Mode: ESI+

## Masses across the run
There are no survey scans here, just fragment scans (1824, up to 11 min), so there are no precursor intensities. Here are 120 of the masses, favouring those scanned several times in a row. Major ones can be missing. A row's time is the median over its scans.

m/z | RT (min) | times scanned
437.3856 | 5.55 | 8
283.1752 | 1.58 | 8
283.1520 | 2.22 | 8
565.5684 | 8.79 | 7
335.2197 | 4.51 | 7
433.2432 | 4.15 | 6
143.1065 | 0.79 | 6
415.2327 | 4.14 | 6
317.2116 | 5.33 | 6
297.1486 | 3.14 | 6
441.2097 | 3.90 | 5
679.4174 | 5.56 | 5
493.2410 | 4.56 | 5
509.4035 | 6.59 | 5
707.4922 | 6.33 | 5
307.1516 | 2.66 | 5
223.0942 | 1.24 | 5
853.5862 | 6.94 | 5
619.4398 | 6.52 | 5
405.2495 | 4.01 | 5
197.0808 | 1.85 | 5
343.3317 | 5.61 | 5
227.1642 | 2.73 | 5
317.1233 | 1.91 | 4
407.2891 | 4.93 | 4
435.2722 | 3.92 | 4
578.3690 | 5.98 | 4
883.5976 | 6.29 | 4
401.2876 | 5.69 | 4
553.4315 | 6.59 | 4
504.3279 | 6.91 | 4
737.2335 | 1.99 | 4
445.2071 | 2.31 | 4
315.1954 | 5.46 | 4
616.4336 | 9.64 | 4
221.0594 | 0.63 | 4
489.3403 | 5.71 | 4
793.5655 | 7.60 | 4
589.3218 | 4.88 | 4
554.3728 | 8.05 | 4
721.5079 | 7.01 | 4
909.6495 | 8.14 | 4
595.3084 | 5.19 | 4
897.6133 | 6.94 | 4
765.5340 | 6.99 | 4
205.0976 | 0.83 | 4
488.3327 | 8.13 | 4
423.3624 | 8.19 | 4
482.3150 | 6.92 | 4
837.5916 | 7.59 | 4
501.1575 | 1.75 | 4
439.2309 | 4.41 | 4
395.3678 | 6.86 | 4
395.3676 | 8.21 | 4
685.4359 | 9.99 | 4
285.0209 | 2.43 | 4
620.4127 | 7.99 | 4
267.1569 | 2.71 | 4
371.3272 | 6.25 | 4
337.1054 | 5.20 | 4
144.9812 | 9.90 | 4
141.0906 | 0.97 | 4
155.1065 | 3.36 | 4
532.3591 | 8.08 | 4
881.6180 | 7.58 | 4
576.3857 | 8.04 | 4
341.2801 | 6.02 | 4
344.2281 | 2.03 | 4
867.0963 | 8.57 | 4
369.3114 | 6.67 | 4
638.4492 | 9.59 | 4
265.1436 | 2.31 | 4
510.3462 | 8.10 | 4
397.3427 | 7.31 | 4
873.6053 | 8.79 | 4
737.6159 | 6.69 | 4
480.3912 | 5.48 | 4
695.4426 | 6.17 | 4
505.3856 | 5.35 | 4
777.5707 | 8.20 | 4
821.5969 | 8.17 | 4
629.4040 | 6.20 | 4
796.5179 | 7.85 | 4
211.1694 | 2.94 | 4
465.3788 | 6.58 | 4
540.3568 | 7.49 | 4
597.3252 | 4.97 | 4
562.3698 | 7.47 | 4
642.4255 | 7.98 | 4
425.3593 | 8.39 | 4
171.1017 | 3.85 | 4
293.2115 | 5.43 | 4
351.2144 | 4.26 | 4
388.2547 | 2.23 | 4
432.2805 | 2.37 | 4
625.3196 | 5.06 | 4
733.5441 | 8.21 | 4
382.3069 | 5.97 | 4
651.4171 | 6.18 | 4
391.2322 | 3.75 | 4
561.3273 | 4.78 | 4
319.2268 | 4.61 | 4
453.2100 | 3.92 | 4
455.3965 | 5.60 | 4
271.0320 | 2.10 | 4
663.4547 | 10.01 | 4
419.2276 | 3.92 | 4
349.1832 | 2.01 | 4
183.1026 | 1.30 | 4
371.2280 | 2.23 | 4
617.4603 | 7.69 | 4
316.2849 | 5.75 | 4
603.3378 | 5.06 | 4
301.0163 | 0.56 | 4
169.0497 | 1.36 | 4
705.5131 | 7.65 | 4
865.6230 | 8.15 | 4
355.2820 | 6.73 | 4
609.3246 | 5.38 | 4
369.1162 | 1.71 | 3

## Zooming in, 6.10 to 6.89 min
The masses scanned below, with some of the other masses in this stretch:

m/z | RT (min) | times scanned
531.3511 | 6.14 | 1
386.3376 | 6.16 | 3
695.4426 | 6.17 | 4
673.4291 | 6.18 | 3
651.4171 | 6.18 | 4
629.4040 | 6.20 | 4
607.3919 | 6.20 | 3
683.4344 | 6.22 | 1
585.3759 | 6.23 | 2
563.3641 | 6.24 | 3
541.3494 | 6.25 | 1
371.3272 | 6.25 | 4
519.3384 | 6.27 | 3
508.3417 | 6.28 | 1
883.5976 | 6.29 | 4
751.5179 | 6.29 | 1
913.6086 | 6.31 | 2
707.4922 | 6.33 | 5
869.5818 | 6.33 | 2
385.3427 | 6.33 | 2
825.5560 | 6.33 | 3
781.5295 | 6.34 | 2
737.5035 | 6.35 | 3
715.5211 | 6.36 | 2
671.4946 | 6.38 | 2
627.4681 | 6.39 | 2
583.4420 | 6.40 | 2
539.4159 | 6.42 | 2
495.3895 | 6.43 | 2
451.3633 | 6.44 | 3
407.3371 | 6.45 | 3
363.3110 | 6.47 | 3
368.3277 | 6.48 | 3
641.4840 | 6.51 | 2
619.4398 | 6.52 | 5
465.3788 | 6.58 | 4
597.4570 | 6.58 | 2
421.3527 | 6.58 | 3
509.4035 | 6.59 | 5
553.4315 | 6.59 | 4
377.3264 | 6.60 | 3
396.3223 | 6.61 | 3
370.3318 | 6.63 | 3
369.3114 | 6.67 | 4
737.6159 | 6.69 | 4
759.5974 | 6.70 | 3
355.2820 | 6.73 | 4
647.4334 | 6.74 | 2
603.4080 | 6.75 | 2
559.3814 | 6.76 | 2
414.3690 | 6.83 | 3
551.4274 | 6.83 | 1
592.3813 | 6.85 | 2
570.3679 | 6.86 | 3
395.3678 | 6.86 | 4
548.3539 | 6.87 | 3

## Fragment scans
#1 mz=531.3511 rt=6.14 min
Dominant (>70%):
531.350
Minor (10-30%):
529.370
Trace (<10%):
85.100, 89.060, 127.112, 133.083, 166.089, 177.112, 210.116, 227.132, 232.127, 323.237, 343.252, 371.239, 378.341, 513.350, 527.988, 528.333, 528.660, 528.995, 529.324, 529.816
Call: Best ion formula, uncertain: C26H52NaO9+. Another ion of the same compound would help confirm this.

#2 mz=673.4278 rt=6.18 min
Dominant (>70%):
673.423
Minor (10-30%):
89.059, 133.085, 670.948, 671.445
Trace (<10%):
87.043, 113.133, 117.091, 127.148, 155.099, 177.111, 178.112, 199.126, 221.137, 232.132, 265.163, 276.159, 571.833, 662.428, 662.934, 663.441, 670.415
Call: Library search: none. No formula scored well. Low-mass fragments fit 127.148 C9H19+, 117.091 C6H13O2+, 87.043 C4H7O2+.

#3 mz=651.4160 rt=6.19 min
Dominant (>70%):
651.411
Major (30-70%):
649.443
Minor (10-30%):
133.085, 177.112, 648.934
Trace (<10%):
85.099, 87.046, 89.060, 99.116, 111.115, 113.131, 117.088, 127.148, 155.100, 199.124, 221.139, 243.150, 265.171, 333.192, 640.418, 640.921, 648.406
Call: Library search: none. No formula scored well. Low-mass fragments fit 127.148 C9H19+, 99.116 C7H15+, 89.060 C4H9O2+. Possible markers: 89.060 (polyethylene glycol unit).

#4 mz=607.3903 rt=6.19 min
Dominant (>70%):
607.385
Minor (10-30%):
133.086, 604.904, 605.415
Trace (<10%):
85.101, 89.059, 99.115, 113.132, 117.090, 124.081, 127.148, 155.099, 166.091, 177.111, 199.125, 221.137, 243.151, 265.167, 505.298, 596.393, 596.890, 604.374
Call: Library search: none. No formula scored well. Low-mass fragments fit 133.086 C6H13O3+, 127.148 C9H19+, 89.059 C4H9O2+, 85.101 C6H13+. Possible markers: 133.086 (polyethylene glycol unit), 89.059 (polyethylene glycol unit).

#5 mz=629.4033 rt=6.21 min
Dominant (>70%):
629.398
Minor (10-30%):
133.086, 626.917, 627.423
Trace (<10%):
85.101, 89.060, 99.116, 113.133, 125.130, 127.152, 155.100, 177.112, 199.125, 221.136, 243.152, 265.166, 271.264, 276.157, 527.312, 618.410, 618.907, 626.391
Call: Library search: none. No formula scored well. Low-mass fragments fit 133.086 C6H13O3+, 113.133 C8H17+, 99.116 C7H15+, 89.060 C4H9O2+, 85.101 C6H13+. Possible markers: 133.086 (polyethylene glycol unit), 89.060 (polyethylene glycol unit).

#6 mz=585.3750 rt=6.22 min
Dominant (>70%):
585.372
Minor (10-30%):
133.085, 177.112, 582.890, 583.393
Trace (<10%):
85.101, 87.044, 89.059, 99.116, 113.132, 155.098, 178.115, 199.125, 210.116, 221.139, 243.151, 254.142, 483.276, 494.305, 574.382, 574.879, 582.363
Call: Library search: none. No formula scored well. Low-mass fragments fit 113.132 C8H17+, 99.116 C7H15+, 87.044 C4H7O2+, 85.101 C6H13+.

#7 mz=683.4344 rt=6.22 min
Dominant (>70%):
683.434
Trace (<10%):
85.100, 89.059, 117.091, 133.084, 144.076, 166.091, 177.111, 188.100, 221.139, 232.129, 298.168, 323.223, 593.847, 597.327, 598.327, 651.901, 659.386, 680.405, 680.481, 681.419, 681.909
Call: Best ion formula, uncertain: C37H63O11+. This scan alone may not settle the call.

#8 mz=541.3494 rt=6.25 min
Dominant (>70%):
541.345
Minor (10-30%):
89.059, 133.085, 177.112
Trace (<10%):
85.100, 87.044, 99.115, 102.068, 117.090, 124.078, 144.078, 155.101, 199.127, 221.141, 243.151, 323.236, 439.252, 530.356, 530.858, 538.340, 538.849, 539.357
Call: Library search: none. No formula scored well. Low-mass fragments fit 87.044 C4H7O2+.

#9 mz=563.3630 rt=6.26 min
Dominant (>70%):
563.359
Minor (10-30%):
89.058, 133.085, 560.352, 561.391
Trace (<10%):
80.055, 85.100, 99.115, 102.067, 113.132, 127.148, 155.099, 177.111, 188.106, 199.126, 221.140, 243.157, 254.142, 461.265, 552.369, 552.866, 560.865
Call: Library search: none. No formula scored well. Low-mass fragments fit 127.148 C9H19+, 113.132 C8H17+, 85.100 C6H13+.

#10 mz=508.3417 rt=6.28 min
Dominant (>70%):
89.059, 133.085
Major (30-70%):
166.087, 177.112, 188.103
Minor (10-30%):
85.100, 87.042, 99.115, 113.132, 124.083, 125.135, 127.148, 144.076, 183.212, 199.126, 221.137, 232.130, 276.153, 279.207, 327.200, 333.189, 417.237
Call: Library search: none. No formula scored well. Low-mass fragments fit 127.148 C9H19+, 113.132 C8H17+.

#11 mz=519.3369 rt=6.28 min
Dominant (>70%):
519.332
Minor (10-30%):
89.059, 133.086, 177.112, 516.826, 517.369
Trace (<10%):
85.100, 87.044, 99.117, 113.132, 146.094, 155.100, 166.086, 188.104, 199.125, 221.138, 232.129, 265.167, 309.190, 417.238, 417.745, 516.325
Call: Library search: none. No formula scored well. Low-mass fragments fit 166.086 C9H12NO2+, 133.086 C6H13O3+, 113.132 C8H17+, 99.117 C7H15+, 89.059 C4H9O2+, 87.044 C4H7O2+, 85.100 C6H13+. Possible markers: 133.086 (polyethylene glycol unit), 89.059 (polyethylene glycol unit).

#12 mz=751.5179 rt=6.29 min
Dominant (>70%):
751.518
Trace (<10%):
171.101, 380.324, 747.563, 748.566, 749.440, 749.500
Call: Best ion formula, uncertain: C43H77O6P2+. This scan alone may not settle the call.

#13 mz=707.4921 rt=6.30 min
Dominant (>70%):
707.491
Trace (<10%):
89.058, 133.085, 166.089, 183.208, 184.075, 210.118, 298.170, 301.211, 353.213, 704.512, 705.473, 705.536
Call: Best ion formula, uncertain: C46H69NaO2P+. This scan alone may not settle the call.

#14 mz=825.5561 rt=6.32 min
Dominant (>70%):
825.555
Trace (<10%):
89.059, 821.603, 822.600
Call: Best ion formula, uncertain: C40H82NaO15+. Another ion of the same compound would help confirm this.

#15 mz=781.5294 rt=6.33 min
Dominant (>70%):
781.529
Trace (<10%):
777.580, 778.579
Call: Best ion formula, uncertain: C38H78NaO14+. Another ion of the same compound would help confirm this.

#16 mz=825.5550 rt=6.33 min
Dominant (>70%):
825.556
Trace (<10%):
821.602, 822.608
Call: Best ion formula, uncertain: C40H82NaO15+. Another ion of the same compound would help confirm this.

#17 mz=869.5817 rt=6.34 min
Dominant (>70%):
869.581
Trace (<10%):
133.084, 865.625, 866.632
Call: Best ion formula, uncertain: C42H86NaO16+. Another ion of the same compound would help confirm this.

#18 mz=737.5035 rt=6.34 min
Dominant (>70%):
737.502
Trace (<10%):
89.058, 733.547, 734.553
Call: Best ion formula, uncertain: C36H74NaO13+. This scan alone may not settle the call.

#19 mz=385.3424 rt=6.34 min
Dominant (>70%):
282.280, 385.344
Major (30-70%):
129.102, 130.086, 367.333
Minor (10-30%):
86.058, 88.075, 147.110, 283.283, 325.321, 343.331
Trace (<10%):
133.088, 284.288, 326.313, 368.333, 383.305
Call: Ion C22H45N2O3+, likely [M+H]+ of C22H44N2O3; structure open. (p = 0.98). Class: Carboxylic acids and derivatives.
Annotated peaks: 385.344 C22H45N2O3+ precursor; 367.333 C22H43N2O2+ (H2O lost); 343.331 C20H43N2O2+ (C2H2O lost); 325.321 C20H41N2O+ (C2H4O2 lost); 130.086 C6H12NO2+; 129.102 C6H13N2O+; 88.075 C4H10NO+
Structure candidates for C22H44N2O3 [M+H]+, most likely first: CCCCCCCCCCCCCCCC(=O)NCCN(CCO)C(C)=O (in silico) 16%; something else 84%

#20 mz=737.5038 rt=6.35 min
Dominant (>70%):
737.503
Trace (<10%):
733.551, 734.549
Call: Best ion formula, uncertain: C36H74NaO13+. This scan alone may not settle the call.

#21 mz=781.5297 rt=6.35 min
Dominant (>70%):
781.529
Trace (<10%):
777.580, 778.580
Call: Best ion formula, uncertain: C38H78NaO14+. Another ion of the same compound would help confirm this.

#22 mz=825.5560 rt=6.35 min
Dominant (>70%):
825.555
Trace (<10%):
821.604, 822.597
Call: Best ion formula, uncertain: C40H82NaO15+. Another ion of the same compound would help confirm this.

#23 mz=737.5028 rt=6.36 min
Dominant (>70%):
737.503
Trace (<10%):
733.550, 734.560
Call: Best ion formula, uncertain: C36H74NaO13+. This scan alone may not settle the call.

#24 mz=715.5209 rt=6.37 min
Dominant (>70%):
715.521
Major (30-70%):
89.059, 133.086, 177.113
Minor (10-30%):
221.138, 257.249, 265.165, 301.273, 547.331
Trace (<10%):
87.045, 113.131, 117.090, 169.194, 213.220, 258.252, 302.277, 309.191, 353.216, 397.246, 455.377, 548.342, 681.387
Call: Ion C36H75O13+, likely [M+H]+ of C36H74O13; structure open. This scan alone may not settle the call. (p = 0.74).
Annotated peaks: 715.521 C36H75O13+ precursor; 547.331 C24H51O13+; 353.216 C16H33O8+; 309.191 C14H29O7+; 301.273 C18H37O3+; 265.165 C12H25O6+; 221.138 C10H21O5+; 169.194 C12H25+; 133.086 C6H13O3+; 117.090 C6H13O2+; 89.059 C4H9O2+; 87.045 C4H7O2+
Structure candidates for C36H74O13 [M+H]+, most likely first: CCCCCCCCCCCCOCCOCCOCCOCCOCCOCCOCCOCCOCCOCCOCCOCCO 39%; CCCCCCCCCCCCOCCCOCOCCOCCOCCOCCOCCOCCOCCOCCOCCOCCO 4%; CCCCCCCCOCCOCCOCCOCCOCCOCCOCCOCCOCCOCCOCCOCCOCCCC 3%; something else 54%

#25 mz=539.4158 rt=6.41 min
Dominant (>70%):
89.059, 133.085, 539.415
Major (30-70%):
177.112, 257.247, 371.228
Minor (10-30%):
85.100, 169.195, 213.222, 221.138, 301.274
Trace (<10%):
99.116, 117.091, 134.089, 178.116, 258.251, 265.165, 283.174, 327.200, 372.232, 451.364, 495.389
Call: Tentatively Octaethylene glycol monododecyl ether, CCCCCCCCCCCCOCCOCCOCCOCCOCCOCCOCCOCCO or a related isomer (C28H58O9, [M+H]+). (p = 0.51). Class: Organooxygen compounds.
Annotated peaks: 539.415 C28H59O9+ precursor; 495.389 C26H55O8+ (C2H4O lost); 451.364 C24H51O7+ (C4H8O2 lost); 371.228 C16H35O9+; 327.200 C14H31O8+; 301.274 C18H37O3+; 283.174 C12H27O7+; 265.165 C12H25O6+; 257.247 C16H33O2+; 221.138 C10H21O5+; 177.112 C8H17O4+; 169.195 C12H25+; 133.085 C6H13O3+; 117.091 C6H13O2+; 99.116 C7H15+; 89.059 C4H9O2+

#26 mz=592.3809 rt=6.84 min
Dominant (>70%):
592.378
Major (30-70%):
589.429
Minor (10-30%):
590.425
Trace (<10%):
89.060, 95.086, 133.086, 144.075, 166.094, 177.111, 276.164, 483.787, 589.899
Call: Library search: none. No formula scored well. Low-mass fragments fit 133.086 C6H13O3+, 89.060 C4H9O2+.

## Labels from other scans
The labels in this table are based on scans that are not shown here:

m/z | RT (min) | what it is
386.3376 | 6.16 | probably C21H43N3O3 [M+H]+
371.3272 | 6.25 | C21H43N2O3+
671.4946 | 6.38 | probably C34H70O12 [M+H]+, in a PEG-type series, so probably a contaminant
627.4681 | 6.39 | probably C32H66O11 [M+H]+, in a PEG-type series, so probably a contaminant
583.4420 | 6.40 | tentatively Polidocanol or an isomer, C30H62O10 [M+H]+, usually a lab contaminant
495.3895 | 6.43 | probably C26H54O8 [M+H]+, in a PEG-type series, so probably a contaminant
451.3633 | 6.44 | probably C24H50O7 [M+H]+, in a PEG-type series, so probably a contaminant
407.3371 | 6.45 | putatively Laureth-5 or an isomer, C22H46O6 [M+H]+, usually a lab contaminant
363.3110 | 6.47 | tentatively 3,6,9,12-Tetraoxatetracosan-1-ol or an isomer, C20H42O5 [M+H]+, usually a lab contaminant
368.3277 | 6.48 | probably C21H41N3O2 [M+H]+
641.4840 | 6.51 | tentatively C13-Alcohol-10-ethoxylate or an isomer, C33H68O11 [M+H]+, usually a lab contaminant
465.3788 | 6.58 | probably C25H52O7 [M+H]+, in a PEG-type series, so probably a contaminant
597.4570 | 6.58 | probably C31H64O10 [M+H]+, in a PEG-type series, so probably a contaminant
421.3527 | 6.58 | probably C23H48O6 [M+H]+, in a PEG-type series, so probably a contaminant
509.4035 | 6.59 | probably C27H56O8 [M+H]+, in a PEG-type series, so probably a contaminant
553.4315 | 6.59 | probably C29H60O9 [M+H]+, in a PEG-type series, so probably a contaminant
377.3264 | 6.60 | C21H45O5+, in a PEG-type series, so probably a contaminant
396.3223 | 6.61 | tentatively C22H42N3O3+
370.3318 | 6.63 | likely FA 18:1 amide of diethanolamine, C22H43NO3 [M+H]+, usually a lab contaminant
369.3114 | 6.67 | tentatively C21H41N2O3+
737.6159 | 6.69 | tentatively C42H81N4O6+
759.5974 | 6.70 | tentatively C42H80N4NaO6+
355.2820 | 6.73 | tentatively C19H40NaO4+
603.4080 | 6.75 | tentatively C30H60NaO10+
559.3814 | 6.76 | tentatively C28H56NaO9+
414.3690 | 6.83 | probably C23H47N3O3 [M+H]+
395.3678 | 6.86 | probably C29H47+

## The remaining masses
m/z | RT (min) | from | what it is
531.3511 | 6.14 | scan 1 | tentatively C26H52NaO9+
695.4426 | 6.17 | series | probably an ethoxylated polymer, one of a series 44.026 Da apart in neutral mass
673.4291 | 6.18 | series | probably an ethoxylated polymer, one of a series 44.026 Da apart in neutral mass
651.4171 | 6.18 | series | probably an ethoxylated polymer, one of a series 44.026 Da apart in neutral mass
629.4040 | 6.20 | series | probably an ethoxylated polymer, one of a series 44.026 Da apart in neutral mass
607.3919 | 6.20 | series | probably an ethoxylated polymer, one of a series 44.026 Da apart in neutral mass
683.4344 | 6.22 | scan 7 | tentatively C37H63O11+
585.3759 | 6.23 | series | probably an ethoxylated polymer, one of a series 44.026 Da apart in neutral mass
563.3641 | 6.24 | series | probably an ethoxylated polymer, one of a series 44.026 Da apart in neutral mass
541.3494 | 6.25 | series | probably an ethoxylated polymer, one of a series 44.026 Da apart in neutral mass
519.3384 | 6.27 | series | probably an ethoxylated polymer, one of a series 44.026 Da apart in neutral mass
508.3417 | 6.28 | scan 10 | unlabelled
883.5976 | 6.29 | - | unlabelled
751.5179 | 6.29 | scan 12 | tentatively C43H77O6P2+
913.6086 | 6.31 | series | probably an ethoxylated polymer, one of a series 44.026 Da apart in neutral mass
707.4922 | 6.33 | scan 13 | tentatively C46H69NaO2P+
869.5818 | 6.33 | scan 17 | tentatively C42H86NaO16+, in a PEG-type series, so probably a contaminant
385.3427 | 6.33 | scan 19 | probably C22H44N2O3 [M+H]+
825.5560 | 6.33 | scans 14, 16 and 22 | tentatively C40H82NaO15+, in a PEG-type series, so probably a contaminant
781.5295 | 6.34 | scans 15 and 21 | tentatively C38H78NaO14+, in a PEG-type series, so probably a contaminant
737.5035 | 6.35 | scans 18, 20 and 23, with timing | probably [M+Na]+ of the molecule that gives 715.5211 (C36H74O13), in a PEG-type series, so probably a contaminant
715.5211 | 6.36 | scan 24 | probably C36H74O13 [M+H]+, in a PEG-type series, so probably a contaminant
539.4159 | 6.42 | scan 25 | tentatively Octaethylene glycol monododecyl ether or an isomer, C28H58O9 [M+H]+, usually a lab contaminant
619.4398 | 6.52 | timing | probably [M+Na]+ of the molecule that gives 597.4570 (C31H64O10), in a PEG-type series, so probably a contaminant
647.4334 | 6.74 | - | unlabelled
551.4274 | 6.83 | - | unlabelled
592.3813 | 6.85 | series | probably an ethoxylated polymer, one of a series 44.026 Da apart in neutral mass
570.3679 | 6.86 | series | probably an ethoxylated polymer, one of a series 44.026 Da apart in neutral mass
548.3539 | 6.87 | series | probably an ethoxylated polymer, one of a series 44.026 Da apart in neutral mass

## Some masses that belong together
- At 6.36 min, 2 masses probably come from one molecule, C36H74O13, in a PEG-type series, so probably a contaminant: 715.5211 [M+H]+ and 737.5035 [M+Na]+.
- At 6.58 min, 2 masses probably come from one molecule, C31H64O10, in a PEG-type series, so probably a contaminant: 597.4570 [M+H]+ and 619.4398 [M+Na]+.